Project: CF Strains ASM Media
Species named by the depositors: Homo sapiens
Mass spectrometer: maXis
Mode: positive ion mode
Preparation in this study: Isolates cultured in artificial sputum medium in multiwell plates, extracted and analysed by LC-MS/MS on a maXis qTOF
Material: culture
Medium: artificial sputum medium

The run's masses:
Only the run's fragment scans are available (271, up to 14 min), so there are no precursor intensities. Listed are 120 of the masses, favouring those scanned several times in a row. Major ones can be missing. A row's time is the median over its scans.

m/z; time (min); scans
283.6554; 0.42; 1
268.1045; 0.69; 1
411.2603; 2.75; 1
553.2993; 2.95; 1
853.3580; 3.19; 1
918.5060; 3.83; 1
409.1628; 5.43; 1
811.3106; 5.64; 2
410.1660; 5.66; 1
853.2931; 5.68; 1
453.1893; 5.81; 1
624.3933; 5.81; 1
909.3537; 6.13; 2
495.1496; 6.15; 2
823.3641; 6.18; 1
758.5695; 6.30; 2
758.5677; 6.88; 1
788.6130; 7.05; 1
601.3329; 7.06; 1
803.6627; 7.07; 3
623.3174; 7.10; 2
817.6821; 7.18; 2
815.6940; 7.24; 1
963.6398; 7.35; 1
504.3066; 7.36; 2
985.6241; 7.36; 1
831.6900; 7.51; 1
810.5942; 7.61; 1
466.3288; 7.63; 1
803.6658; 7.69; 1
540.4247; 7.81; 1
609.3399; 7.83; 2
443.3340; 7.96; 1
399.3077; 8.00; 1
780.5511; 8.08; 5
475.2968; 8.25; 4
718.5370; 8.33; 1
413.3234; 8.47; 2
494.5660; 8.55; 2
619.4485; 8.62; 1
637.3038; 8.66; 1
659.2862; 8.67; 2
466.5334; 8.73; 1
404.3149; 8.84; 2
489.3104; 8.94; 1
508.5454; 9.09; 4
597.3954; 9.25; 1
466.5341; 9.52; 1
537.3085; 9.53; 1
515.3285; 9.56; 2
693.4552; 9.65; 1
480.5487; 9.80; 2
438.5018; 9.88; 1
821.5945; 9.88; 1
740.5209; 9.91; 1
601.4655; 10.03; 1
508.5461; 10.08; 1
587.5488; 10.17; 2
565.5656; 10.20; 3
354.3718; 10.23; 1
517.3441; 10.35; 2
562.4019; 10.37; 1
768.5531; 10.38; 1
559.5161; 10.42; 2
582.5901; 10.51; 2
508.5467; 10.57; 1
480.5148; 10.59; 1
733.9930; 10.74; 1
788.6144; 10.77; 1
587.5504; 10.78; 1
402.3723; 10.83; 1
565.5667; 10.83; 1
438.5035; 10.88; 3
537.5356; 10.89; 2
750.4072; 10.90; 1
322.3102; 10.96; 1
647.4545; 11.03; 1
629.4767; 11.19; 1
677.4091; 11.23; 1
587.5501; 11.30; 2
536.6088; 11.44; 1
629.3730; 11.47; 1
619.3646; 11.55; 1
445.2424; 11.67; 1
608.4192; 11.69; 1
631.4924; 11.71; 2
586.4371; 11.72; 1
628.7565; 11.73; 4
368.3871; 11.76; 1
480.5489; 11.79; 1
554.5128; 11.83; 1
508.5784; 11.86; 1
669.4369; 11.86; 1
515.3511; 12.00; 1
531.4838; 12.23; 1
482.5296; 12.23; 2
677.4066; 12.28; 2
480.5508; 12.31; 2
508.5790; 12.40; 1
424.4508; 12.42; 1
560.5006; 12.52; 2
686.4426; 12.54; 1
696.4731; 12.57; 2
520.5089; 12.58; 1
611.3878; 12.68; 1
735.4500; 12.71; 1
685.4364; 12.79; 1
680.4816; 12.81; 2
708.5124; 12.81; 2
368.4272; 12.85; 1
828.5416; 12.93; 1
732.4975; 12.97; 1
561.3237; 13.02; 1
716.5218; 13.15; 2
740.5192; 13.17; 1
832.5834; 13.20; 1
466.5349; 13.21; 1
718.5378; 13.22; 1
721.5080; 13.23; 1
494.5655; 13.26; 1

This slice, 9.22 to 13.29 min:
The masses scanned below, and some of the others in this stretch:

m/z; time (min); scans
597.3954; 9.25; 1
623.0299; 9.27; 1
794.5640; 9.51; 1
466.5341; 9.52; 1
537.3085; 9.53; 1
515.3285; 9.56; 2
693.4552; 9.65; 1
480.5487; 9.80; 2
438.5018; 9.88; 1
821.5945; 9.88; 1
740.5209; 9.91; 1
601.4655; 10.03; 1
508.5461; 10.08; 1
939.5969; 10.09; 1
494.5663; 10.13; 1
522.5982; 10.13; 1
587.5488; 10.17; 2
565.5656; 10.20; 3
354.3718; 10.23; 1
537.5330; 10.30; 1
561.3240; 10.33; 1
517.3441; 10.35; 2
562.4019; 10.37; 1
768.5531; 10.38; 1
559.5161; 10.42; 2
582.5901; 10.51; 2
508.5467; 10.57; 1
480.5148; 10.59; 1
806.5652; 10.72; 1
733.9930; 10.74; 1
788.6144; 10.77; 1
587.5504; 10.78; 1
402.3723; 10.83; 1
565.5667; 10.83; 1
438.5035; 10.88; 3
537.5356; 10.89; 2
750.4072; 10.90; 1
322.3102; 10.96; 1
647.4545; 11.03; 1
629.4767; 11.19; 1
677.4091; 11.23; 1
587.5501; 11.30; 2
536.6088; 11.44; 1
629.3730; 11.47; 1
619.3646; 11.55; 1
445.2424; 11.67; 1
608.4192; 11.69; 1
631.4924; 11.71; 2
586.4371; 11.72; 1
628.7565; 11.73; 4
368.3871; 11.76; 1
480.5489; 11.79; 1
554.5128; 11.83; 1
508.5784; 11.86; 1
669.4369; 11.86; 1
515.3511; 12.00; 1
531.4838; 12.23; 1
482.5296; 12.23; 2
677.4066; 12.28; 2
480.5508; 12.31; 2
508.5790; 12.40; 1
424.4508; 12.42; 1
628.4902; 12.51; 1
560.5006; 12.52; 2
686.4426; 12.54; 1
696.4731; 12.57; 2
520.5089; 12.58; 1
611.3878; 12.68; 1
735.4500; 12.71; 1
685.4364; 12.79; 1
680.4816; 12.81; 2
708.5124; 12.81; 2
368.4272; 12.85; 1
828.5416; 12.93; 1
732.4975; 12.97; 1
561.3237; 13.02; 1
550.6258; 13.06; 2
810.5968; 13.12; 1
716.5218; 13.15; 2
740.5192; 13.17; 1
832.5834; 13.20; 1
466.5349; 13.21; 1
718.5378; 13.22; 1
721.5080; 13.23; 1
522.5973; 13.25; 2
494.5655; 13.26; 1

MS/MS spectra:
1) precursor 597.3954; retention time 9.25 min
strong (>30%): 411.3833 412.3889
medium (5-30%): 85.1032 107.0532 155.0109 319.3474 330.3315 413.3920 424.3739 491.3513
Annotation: A weak lead: LPS 23:0, C29H58NO9P, [M+H]+. The selected precursor is its M+1 isotope peak. Estimated probability 0.58.

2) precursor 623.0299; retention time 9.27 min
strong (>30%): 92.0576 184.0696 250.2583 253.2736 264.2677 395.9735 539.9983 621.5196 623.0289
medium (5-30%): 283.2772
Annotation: Unassigned.

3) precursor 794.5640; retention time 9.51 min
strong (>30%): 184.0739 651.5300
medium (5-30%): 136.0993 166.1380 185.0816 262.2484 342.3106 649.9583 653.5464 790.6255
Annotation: Precursor loses C2H8NO4P to 653.5464.

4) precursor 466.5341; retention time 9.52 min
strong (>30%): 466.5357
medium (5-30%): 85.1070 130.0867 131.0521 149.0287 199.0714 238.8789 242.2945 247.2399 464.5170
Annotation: Best ion formula, uncertain: C32H68N+. This scan alone may not settle the call.

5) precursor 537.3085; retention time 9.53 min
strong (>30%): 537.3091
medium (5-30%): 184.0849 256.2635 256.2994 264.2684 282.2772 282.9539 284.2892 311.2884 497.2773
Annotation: Best ion formula, uncertain: C31H47NaO4P+. Another ion of the same compound would help confirm this.

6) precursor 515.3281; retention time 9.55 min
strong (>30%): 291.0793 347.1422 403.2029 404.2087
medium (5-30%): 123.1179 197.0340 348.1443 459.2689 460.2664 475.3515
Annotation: Ion C31H48O4P+, likely [M+H]+ of C31H47O4P; structure open. Estimated probability 0.84.
Fragment ions:
- 123.1179: C9H15+
- 291.0793: C15H16O4P+
- 347.1422: C19H24O4P+ (C12H24 lost)
- 403.2029: C23H32O4P+ (C8H16 lost)
- 459.2689: C27H40O4P+ (C4H8 lost)
Chance of each structure for C31H47O4P [M+H]+:
- CC(=O)CP(=O)(Oc1ccc(C(C)(C)C)cc1C(C)(C)C)Oc1ccc(C(C)(C)C)cc1C(C)(C)C (in silico): 0.06
- CC(C)(C)c1cc2c(c(C(C)(C)C)c1)OP(=O)(O)Oc1c(cc(C(C)(C)C)cc1C(C)(C)C)CCC2: 0.06
- other: 0.88

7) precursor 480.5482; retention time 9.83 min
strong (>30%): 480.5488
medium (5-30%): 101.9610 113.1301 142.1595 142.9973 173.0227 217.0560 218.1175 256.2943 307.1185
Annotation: Best ion formula, uncertain: C33H70N+. This scan alone may not settle the call.

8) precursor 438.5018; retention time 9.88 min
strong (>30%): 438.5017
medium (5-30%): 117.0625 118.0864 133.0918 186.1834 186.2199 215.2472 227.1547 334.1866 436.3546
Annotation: Best ion formula, uncertain: C30H64N+. This scan alone may not settle the call.

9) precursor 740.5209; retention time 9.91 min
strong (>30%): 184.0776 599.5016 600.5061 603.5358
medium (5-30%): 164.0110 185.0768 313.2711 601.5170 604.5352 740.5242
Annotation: Best ion formula, uncertain: C41H75NO8P+. Estimated probability 0.89. Likely class: Glycerophospholipids.
Fragment ions:
- 164.0110: C4H7NO4P+
- 599.5016: C39H67O4+ (C2H8NO4P lost)
- 601.5170: C39H69O4+ (C2H6NO4P lost)
- 603.5358: C39H71O4+ (C2H4NO4P lost)
- 740.5242: C41H75NO8P+ (precursor)

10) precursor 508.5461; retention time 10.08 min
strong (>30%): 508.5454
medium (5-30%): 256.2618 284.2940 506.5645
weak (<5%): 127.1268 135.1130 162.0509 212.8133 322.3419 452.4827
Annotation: Best ion formula, uncertain: C34H70NO+.

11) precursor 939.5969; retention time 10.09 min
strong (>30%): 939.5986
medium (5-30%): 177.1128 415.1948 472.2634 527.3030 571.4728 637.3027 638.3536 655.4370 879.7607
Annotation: Best ion formula, uncertain: C56H84NaO10+. Another ion of the same compound would help confirm this. Estimated probability 0.79.
Fragment ions:
- 527.3030: C31H43O7+
- 939.5986: C56H84NaO10+ (precursor)

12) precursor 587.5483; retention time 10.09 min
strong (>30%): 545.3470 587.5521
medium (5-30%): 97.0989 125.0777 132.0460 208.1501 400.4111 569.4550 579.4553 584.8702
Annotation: Best ion formula, uncertain: C36H72N2NaO2+. Another ion of the same compound would help confirm this. Some main peaks are unassigned, so the spectrum may be mixed.

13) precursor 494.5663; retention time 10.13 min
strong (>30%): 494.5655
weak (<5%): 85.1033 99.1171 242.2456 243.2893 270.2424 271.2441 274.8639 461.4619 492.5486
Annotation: Best ion formula, uncertain: C34H72N+.

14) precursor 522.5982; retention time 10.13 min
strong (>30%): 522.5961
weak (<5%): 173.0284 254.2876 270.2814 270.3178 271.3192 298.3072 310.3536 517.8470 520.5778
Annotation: Best ion formula, uncertain: C36H76N+.

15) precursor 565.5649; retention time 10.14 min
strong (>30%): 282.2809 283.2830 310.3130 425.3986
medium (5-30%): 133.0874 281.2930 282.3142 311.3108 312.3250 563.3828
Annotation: [M+H]+ of C36H72N2O2; a weak lead is N-[2-(hexadecanoylamino)ethyl]octadecanamide, CCCCCCCCCCCCCCCCCC(=O)NCCNC(=O)CCCCCCCCCCCCCCC or something close to it. This scan alone may not settle the call. Estimated probability 0.69.
Fragment ions:
- 281.2930: C18H37N2+
- 282.2809: C18H36NO+
- 282.3142: C19H40N+
- 310.3130: C20H40NO+
- 312.3250: C20H42NO+

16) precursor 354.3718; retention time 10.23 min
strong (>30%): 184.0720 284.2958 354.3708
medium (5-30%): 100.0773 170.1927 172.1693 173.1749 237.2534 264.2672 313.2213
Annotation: No annotation.

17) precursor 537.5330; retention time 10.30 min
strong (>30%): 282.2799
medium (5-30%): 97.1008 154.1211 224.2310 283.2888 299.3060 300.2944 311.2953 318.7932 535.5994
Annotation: Best ion formula, uncertain: C34H69N2O2+. This scan alone may not settle the call. Estimated probability 0.77.
Fragment ions:
- 97.1008: C7H13+
- 282.2799: C18H36NO+
- 299.3060: C18H39N2O+
- 311.2953: C20H39O2+
Chance of each structure for C34H68N2O2 [M+H]+:
- N-[2-(hexadecanoylamino)ethyl]hexadecanamide, CCCCCCCCCCCCCCCC(=O)NCCNC(=O)CCCCCCCCCCCCCCC: 0.21
- 2-hexyl-N-[2-(2-hexyldecanoylamino)ethyl]decanamide, CCCCCCCCC(CCCCCC)C(=O)NCCNC(=O)C(CCCCCC)CCCCCCCC: 0.03
- other: 0.76

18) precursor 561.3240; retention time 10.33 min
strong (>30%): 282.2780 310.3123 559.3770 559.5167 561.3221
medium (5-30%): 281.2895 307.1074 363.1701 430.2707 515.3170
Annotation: Precursor loses CH2O2 to 515.3170.

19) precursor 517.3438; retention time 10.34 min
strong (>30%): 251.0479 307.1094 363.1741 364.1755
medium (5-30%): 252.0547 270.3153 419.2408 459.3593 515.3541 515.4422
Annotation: Ion C31H50O4P+, likely [M+H]+ of C31H49O4P; structure open. Estimated probability 0.88. Likely class: Organic phosphoric acids and derivatives. This scan alone may not settle the call.
Fragment ions:
- 307.1094: C16H20O4P+
- 363.1741: C20H28O4P+ (C11H22 lost)
Chance of each structure for C31H49O4P [M+H]+:
- CC(C)OP(=O)(Oc1ccc(C(C)(C)C)cc1C(C)(C)C)Oc1ccc(C(C)(C)C)cc1C(C)(C)C (in silico): 0.13
- CCCOP(=O)(Oc1ccc(C(C)(C)C)cc1C(C)(C)C)Oc1ccc(C(C)(C)C)cc1C(C)(C)C (in silico): 0.06
- other: 0.81

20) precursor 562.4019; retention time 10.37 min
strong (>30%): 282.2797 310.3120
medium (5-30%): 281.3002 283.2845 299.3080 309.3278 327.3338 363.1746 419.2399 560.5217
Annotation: Best ion formula, uncertain: C33H57NO4P+. Estimated probability 0.52.
Fragment ions:
- 282.2797: C18H36NO+
- 310.3120: C20H40NO+
- 363.1746: C20H28O4P+ (C13H29N lost)
Chance of each structure for C33H53O4P [M+NH4]+:
- bis(2,4-ditert-butylphenyl) pentyl phosphate, CCCCCOP(=O)(Oc1ccc(C(C)(C)C)cc1C(C)(C)C)Oc1ccc(C(C)(C)C)cc1C(C)(C)C: 0.12
- other: 0.88

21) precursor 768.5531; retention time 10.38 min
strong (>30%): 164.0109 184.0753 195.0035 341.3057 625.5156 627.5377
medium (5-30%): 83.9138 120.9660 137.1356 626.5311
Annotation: Best ion formula, uncertain: C43H79NO8P+. Estimated probability 0.77. Likely class: Glycerophospholipids.
Fragment ions:
- 164.0109: C4H7NO4P+
- 184.0753: C12H10NO+
- 341.3057: C21H41O3+
- 627.5377: C41H71O4+ (C2H8NO4P lost)

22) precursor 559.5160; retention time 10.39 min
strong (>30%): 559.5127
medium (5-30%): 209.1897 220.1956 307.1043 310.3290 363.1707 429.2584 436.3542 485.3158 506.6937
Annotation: Best ion formula, uncertain: C34H68N2NaO2+. Another ion of the same compound would help confirm this.

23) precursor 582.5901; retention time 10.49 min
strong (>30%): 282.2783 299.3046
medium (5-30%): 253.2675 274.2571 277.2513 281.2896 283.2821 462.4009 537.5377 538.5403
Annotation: Best ion formula, uncertain: C36H76N3O2+. Another ion of the same compound would help confirm this. Estimated probability 0.73.
Fragment ions:
- 282.2783: C18H36NO+
- 299.3046: C18H39N2O+
- 537.5377: C34H69N2O2+ (C2H7N lost)

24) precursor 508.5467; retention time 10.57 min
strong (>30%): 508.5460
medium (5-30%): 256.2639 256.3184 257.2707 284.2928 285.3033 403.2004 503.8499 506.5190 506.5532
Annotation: Best ion formula, uncertain: C34H70NO+.

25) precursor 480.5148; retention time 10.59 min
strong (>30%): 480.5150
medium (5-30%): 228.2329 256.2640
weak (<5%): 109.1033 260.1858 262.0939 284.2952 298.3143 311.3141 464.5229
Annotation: Best ion formula, uncertain: C32H66NO+.

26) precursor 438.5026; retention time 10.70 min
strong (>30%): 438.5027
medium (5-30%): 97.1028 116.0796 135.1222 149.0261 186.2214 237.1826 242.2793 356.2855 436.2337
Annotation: Best ion formula, uncertain: C30H64N+. This scan alone may not settle the call.

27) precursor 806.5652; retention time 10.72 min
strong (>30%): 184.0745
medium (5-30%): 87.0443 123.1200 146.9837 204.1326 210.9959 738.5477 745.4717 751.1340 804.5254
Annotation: A weak lead: PC 38:6, C46H80NO8P, [M+H]+. This scan alone may not settle the call. Estimated probability 0.53.
Fragment ions:
- 87.0443: C4H7O2+
- 146.9837: C4H4O4P+
- 738.5477: C42H77NO7P+ (C4H4O lost)

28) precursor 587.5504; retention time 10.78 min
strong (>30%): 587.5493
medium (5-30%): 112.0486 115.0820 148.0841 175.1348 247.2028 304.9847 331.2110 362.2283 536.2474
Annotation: Best ion formula, uncertain: C36H72N2NaO2+. Another ion of the same compound would help confirm this.

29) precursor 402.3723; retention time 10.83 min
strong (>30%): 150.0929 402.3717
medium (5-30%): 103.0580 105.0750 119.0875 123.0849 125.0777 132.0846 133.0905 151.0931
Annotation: Best ion formula, uncertain: C27H48NO+. This scan alone may not settle the call. Some main peaks are unassigned, so the spectrum may be mixed.

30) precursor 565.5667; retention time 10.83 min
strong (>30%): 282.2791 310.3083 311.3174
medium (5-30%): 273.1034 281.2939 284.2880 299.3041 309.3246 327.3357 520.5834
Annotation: Best ion formula, uncertain: C36H73N2O2+. Estimated probability 0.59.
Fragment ions:
- 281.2939: C18H37N2+
- 282.2791: C18H36NO+
- 299.3041: C18H39N2O+
- 309.3246: C20H41N2+
- 310.3083: C20H40NO+
- 327.3357: C20H43N2O+
Chance of each structure for C36H72N2O2 [M+H]+:
- N-[2-(hexadecanoylamino)ethyl]octadecanamide, CCCCCCCCCCCCCCCCCC(=O)NCCNC(=O)CCCCCCCCCCCCCCC: 0.29
- N-[4-(hexadecanoylamino)butyl]hexadecanamide, CCCCCCCCCCCCCCCC(=O)NCCCCNC(=O)CCCCCCCCCCCCCCC: 0.06
- other: 0.65

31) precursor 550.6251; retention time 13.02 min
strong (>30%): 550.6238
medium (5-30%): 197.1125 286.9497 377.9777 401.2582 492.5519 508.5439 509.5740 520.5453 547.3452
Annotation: Best ion formula, uncertain: C38H80N+. This scan alone may not settle the call. Some main peaks are unassigned, so the spectrum may be mixed.

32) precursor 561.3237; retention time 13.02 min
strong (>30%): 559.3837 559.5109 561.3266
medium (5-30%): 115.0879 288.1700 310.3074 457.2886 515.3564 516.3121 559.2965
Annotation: Low-mass fragments fit 115.0879 C5H11N2O+.

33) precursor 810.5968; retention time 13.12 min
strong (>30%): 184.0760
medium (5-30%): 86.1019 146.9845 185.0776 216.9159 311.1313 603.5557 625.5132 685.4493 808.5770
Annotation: Probably PC 38:4, C46H84NO8P, as [M+H]+.

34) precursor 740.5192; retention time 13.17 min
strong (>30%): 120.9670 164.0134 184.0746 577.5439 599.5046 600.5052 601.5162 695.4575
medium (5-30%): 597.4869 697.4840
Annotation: Best ion formula, uncertain: C39H76NNaO8P+. This scan alone may not settle the call. Estimated probability 0.72.
Fragment ions:
- 600.5052: C33H72NNaO4P+ (C6H4O4 lost)
- 601.5162: C37H70NaO4+ (C2H6NO4P lost)
- 695.4575: C37H69NaO8P+ (C2H7N lost)
- 697.4840: C37H71NaO8P+ (C2H5N lost)

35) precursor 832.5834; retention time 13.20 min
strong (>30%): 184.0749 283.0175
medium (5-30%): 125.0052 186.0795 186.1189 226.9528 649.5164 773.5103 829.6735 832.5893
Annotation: Appears at about the same time as scan 33, and together they fit one molecule, C46H84NO8P, as [M+H]+ there and [M+Na]+ here. Without that clue: Probably PC 40:7, C48H82NO8P, as [M+H]+. Estimated probability 0.75.
Fragment ions:
- 283.0175: C15H8O4P+
- 773.5103: C45H74O8P+ (C3H9N lost)
- 832.5893: C48H83NO8P+ (precursor)

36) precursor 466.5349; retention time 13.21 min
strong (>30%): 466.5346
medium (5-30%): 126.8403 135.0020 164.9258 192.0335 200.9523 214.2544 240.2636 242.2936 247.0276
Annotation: Best ion formula, uncertain: C32H68N+.

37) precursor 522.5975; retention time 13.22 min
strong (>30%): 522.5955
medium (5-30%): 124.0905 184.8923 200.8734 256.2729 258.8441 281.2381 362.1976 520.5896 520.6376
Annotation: Best ion formula, uncertain: C36H76N+.

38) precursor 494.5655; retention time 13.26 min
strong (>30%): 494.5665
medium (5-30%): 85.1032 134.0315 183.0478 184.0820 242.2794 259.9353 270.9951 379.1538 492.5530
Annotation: Best ion formula, uncertain: C34H72N+.

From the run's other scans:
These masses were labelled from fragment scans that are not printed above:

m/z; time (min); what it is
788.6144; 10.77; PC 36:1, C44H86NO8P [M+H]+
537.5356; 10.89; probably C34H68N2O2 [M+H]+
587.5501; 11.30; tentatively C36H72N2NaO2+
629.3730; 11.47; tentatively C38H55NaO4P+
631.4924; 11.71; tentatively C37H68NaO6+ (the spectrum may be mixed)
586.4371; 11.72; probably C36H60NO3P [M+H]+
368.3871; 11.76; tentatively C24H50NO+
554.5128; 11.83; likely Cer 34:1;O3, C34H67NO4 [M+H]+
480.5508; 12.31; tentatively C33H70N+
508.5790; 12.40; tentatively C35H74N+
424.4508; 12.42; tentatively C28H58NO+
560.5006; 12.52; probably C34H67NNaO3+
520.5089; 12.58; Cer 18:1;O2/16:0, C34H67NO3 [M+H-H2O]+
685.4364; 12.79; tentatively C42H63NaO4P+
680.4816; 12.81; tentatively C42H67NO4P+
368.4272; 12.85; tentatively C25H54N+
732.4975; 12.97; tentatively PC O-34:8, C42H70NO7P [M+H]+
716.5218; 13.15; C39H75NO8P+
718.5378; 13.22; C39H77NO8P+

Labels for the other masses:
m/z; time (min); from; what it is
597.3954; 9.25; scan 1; perhaps an isotope peak of C29H59NO9P+
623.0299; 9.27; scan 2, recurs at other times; not assigned (perhaps background, or a peak's tail)
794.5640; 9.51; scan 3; not assigned
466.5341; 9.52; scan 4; tentatively C32H68N+
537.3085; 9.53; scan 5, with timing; probably [M+Na]+ of the molecule that gives 515.3285 (C31H47O4P)
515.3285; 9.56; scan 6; probably C31H47O4P [M+H]+
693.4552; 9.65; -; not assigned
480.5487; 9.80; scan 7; tentatively C33H70N+
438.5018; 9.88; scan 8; tentatively C30H64N+
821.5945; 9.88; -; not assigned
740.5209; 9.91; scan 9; tentatively C41H75NO8P+
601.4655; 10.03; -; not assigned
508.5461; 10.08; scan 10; tentatively C34H70NO+
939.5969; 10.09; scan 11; tentatively C56H84NaO10+
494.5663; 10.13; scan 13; tentatively C34H72N+
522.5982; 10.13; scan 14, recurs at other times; tentatively C36H76N+ (perhaps background, or a peak's tail)
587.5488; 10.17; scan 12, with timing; probably [M+Na]+ of the molecule that gives 565.5656 (tentatively N-[2-(hexadecanoylamino)ethyl]octadecanamide or an isomer), usually a lab contaminant
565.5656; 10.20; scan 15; tentatively N-[2-(hexadecanoylamino)ethyl]octadecanamide or an isomer, C36H72N2O2 [M+H]+, usually a lab contaminant
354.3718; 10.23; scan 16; not assigned
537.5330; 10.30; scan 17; tentatively C34H69N2O2+
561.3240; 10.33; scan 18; not assigned
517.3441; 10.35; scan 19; probably C31H49O4P [M+H]+
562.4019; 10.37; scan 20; tentatively C33H57NO4P+
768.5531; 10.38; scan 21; tentatively C43H79NO8P+
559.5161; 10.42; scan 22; tentatively C34H68N2NaO2+
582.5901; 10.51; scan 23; tentatively C36H76N3O2+
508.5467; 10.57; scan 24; tentatively C34H70NO+
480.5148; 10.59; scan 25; tentatively C32H66NO+
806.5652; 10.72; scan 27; tentatively PC 38:6, C46H80NO8P [M+H]+
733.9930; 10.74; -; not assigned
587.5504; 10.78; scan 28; tentatively C36H72N2NaO2+
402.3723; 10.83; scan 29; tentatively C27H48NO+ (the spectrum may be mixed)
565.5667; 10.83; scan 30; tentatively C36H73N2O2+
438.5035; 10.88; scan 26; tentatively C30H64N+
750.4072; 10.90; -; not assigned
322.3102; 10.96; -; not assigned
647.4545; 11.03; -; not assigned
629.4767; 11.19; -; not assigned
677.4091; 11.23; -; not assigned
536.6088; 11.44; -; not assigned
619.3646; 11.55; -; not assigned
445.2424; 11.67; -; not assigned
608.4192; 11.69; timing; probably [M+Na]+ of the molecule that gives 586.4371 (C36H60NO3P)
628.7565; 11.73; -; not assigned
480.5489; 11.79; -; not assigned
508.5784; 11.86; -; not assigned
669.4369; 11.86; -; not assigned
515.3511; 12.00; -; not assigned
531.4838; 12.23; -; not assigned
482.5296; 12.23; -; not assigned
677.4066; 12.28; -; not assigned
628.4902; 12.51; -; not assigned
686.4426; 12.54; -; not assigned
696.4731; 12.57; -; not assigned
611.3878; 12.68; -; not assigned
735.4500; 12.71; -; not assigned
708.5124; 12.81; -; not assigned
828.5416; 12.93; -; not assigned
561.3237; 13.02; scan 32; not assigned
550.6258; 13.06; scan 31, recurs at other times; tentatively C38H80N+ (the spectrum may be mixed) (perhaps background, or a peak's tail)
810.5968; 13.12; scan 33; likely PC 38:4, C46H84NO8P [M+H]+
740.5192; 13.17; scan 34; tentatively C39H76NNaO8P+
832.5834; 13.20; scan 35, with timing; likely PC 40:7, C48H82NO8P [M+H]+, though it may just be [M+Na]+ of the molecule that gives 810.5968 (likely PC 38:4)
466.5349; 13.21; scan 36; tentatively C32H68N+
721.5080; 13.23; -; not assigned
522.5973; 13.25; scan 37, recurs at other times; tentatively C36H76N+ (perhaps background, or a peak's tail)
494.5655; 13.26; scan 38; tentatively C34H72N+

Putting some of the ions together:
- At 9.56 min, 2 masses probably come from one molecule, C31H47O4P: 515.3285 [M+H]+ and 537.3085 [M+Na]+.
- At 10.20 min, 2 masses probably come from one molecule, tentatively N-[2-(hexadecanoylamino)ethyl]octadecanamide or an isomer (C36H72N2O2), usually a lab contaminant: 565.5656 [M+H]+ and 587.5488 [M+Na]+.
- At 11.72 min, 2 masses probably come from one molecule, C36H60NO3P: 586.4371 [M+H]+ and 608.4192 [M+Na]+.